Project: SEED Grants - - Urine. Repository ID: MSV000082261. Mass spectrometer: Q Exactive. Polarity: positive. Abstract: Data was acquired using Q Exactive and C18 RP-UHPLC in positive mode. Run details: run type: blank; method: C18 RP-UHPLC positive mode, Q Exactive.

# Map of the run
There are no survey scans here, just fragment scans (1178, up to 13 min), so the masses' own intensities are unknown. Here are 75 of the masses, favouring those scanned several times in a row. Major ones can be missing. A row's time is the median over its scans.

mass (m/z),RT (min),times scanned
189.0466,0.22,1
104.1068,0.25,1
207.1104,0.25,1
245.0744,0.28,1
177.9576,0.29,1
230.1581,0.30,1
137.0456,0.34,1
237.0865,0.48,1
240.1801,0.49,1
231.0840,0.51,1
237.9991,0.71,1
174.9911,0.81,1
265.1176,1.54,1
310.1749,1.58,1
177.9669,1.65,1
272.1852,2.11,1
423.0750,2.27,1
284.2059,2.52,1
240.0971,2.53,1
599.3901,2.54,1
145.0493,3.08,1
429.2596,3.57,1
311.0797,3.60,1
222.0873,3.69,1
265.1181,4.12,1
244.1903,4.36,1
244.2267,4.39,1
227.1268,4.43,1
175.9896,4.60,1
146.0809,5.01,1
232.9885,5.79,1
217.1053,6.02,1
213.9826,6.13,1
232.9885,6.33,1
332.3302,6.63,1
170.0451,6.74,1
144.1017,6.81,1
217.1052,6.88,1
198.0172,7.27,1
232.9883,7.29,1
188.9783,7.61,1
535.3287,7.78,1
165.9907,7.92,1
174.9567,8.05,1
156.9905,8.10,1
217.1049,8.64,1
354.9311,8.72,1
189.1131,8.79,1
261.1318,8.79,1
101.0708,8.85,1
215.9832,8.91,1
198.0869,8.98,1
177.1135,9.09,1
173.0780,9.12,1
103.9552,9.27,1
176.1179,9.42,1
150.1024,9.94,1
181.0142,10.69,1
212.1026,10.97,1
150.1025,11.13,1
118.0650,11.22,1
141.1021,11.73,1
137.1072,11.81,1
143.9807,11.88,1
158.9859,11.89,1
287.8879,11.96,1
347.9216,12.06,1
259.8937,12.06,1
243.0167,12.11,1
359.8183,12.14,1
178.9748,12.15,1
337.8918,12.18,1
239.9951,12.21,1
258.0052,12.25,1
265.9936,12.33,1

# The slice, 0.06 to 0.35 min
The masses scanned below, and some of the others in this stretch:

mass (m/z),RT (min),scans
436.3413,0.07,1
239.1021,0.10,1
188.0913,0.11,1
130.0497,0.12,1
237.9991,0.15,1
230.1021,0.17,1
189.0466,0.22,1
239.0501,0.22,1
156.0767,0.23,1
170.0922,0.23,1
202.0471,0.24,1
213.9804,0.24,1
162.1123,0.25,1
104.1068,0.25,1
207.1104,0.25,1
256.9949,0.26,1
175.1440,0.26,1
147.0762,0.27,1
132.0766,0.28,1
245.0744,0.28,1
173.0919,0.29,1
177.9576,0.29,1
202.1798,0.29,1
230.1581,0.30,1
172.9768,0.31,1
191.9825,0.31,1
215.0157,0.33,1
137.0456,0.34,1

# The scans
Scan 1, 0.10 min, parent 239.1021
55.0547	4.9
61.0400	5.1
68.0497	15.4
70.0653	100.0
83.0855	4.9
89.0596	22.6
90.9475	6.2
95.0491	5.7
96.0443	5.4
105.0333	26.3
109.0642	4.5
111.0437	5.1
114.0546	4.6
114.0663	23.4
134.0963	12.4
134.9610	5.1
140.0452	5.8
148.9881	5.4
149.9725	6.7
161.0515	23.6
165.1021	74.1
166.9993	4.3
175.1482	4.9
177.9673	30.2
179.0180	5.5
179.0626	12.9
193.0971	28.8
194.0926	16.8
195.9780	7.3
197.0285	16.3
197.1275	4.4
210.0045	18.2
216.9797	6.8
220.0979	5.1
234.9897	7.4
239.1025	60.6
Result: Likely formula C11H14N2O4 ([M+H]+, ion C11H15N2O4+).
Ranked candidates for C11H14N2O4 [M+H]+: O=C(O)C1CCC2C(=O)N3CCCC3C(=O)N12 (in silico) 0.05; O=C1OC2(OC(=O)C3CCCN32)N2CCCC12 0.05; other 0.90

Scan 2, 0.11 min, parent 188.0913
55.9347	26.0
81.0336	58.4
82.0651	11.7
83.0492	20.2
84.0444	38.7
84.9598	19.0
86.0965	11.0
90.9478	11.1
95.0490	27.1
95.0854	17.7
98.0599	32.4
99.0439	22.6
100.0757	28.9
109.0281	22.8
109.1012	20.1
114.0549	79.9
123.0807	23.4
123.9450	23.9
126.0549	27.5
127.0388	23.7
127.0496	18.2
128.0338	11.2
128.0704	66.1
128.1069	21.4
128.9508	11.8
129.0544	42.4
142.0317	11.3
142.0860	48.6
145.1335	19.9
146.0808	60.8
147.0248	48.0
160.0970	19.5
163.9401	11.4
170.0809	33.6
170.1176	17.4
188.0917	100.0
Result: Likely formula C8H13NO4 ([M+H]+, ion C8H14NO4+).

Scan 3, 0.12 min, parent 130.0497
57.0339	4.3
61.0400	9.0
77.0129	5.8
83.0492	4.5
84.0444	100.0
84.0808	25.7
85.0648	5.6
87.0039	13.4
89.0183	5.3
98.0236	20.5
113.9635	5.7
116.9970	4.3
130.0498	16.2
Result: Ion formula C5H8NO3+; adduct and structure open.
Ranked candidates: Pyroglutamic acid, O=C1CCC(C(=O)O)N1 as [M+H]+ 0.07; 4-Oxoproline, O=C1CNC(C(=O)O)C1 as [M+H]+ 0.04; glutamic acid, NC(CCC(=O)O)C(=O)O as [M+H-H2O]+ 0.04; other 0.85

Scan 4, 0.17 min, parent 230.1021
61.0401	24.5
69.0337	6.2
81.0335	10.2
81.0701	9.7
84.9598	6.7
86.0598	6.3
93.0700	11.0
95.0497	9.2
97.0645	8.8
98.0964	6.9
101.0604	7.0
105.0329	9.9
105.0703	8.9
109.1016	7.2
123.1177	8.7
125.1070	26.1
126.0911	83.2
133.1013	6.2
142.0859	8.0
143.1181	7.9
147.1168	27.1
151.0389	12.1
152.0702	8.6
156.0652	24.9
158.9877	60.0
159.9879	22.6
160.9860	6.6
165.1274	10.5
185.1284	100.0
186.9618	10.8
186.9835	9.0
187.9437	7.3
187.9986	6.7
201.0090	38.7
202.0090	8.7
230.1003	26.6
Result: By mass alone: 156.0652 C7H10NO3+, 126.0911 C7H12NO+, 125.1070 C7H13N2+, 93.0700 C7H9+, 81.0335 C5H5O+. No formula scored well. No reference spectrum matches.

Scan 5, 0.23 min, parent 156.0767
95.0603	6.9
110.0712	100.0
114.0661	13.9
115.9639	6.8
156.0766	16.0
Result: Precursor loses C2H2O to 114.0661, CH2O2 to 110.0712. [M+H]+ of C6H9N3O2, probably histidine, NC(Cc1c[nH]cn1)C(=O)O.
Ranked candidates for C6H9N3O2 [M+H]+: histidine, NC(Cc1c[nH]cn1)C(=O)O 0.88; other 0.12

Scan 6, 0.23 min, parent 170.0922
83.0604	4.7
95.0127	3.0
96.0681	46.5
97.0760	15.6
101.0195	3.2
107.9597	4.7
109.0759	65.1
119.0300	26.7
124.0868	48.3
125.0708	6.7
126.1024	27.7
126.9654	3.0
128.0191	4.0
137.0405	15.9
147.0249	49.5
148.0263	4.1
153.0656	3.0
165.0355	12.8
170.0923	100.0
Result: Precursor loses CO2 to 126.1024, CH3NO to 125.0708, CH2O2 to 124.0868. Tentatively 3-methylhistidine, Cn1cncc1CC(N)C(=O)O (C7H11N3O2, [M+H]+). Likely class: Carboxylic acids and derivatives.
Ranked candidates for C7H11N3O2 [M+H]+: 3-methylhistidine, Cn1cncc1CC(N)C(=O)O 0.56; 1-Methyl-L-histidine, Cn1cnc(CC(N)C(=O)O)c1 0.19; other 0.25

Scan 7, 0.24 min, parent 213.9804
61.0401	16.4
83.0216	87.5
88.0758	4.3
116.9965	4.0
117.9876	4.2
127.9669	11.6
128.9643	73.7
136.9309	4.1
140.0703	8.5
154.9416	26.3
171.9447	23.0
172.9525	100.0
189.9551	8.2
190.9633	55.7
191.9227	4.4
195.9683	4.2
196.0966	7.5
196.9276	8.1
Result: Reads as inorganic or metal-containing ion.

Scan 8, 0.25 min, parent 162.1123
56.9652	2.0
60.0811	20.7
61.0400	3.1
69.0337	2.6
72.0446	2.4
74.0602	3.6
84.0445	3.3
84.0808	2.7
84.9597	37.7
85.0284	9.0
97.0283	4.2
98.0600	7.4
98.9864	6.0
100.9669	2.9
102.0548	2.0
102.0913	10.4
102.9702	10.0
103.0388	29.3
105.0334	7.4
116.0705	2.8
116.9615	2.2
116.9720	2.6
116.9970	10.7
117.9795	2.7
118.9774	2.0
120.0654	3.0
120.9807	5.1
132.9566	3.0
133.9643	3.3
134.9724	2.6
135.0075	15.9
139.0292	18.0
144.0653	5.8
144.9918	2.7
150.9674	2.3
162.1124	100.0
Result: Precursor loses C3H9N to 103.0388, C2H4O2 to 102.0913. Tentative composition C7H16NO3+.

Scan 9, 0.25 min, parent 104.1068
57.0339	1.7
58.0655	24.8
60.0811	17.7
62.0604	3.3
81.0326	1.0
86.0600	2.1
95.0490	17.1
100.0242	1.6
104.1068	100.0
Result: Precursor loses C3H6 to 62.0604, C2H6O to 58.0655. [M]+ of C5H14NO, probably Choline, C[N+](C)(C)CCO. Likely class: Organonitrogen compounds.
Ranked candidates for C5H14NO [M]+: Choline, C[N+](C)(C)CCO 0.71; other 0.29

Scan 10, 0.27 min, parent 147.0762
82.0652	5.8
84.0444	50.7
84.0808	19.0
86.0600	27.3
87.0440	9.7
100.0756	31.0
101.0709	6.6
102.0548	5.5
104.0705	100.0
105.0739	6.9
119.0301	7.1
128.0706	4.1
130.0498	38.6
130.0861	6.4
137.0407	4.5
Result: Likely formula C5H10N2O3 ([M+H]+, ion C5H11N2O3+).
Ranked candidates for C5H10N2O3 [M+H]+: Glutamine, NC(=O)CCC(N)C(=O)O 0.07; 4-Ureido-butyric acid, NC(=O)NCCCC(=O)O 0.07; other 0.86

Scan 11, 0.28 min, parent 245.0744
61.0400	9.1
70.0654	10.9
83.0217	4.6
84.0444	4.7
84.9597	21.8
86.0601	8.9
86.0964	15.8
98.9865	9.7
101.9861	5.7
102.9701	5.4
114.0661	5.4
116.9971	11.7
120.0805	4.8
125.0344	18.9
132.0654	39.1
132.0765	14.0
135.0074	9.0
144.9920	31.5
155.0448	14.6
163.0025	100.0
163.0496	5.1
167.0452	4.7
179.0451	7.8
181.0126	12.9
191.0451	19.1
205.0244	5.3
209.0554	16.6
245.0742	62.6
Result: Ion formula C7H14N2NaO6+; adduct and structure open. This ion alone may not settle the call.

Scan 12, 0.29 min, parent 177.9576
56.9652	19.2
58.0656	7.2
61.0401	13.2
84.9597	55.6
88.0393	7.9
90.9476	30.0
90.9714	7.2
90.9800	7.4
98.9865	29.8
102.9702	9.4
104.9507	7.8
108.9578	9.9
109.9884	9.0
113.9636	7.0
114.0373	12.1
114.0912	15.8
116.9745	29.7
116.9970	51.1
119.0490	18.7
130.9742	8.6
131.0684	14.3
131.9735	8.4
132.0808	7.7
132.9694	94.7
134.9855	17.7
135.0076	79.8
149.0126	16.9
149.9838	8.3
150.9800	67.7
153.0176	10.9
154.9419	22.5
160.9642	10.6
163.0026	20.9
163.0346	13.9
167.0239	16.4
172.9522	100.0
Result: No formula scored well. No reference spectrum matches.

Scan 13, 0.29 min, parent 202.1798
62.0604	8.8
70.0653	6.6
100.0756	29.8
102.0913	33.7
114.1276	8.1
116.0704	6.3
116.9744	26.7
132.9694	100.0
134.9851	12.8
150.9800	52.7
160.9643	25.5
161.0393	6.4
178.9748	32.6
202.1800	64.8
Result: Tentative composition C11H24NO2+. Much of the strong signal is not assigned to this ion.

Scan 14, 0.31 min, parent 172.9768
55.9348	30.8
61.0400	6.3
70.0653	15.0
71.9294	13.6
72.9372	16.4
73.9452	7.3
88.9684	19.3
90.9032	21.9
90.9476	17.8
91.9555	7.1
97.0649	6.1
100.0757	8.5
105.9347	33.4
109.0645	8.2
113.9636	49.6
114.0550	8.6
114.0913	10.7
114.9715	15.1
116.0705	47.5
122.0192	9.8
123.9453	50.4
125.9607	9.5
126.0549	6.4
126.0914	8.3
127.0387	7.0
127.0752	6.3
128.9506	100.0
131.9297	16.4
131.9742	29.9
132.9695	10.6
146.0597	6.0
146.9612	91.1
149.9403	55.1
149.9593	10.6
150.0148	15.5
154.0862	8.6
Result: Reads as inorganic or metal-containing ion.

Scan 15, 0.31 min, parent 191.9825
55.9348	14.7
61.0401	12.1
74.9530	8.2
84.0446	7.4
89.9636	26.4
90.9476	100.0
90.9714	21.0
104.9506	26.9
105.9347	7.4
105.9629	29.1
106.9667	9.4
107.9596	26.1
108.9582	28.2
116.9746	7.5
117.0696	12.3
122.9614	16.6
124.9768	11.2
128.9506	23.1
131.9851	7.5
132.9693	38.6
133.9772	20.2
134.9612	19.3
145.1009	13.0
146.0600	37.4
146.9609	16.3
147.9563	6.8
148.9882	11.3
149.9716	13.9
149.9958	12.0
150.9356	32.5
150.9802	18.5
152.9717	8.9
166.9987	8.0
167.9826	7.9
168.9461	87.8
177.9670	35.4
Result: Reads as inorganic or metal-containing ion.

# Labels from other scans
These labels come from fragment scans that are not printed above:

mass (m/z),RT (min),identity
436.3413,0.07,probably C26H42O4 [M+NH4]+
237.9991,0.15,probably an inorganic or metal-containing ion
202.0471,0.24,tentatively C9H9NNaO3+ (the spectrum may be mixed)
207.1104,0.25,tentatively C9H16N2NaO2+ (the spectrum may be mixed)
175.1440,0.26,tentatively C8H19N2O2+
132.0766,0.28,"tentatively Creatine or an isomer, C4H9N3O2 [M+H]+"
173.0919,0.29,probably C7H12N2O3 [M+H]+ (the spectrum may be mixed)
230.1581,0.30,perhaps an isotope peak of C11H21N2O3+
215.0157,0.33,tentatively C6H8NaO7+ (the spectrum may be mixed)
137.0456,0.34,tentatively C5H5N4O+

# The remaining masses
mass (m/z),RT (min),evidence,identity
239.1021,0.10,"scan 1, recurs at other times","probably C11H14N2O4 [M+H]+ (perhaps background, or a peak's tail)"
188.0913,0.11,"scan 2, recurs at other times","probably C8H13NO4 [M+H]+ (perhaps background, or a peak's tail)"
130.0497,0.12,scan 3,C5H8NO3+
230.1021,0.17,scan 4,unlabelled
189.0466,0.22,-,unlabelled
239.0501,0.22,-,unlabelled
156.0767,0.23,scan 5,"likely histidine, C6H9N3O2 [M+H]+"
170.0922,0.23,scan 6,"tentatively 3-methylhistidine, C7H11N3O2 [M+H]+"
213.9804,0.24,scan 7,probably an inorganic or metal-containing ion
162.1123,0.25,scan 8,tentatively C7H16NO3+
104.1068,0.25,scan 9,"likely Choline, C5H14NO [M]+"
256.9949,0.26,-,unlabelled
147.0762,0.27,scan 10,probably C5H10N2O3 [M+H]+
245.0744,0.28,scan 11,probably C7H14N2NaO6+
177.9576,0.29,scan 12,unlabelled
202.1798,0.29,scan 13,tentatively C11H24NO2+ (the spectrum may be mixed)
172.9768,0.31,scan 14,probably an inorganic or metal-containing ion
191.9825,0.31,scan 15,probably an inorganic or metal-containing ion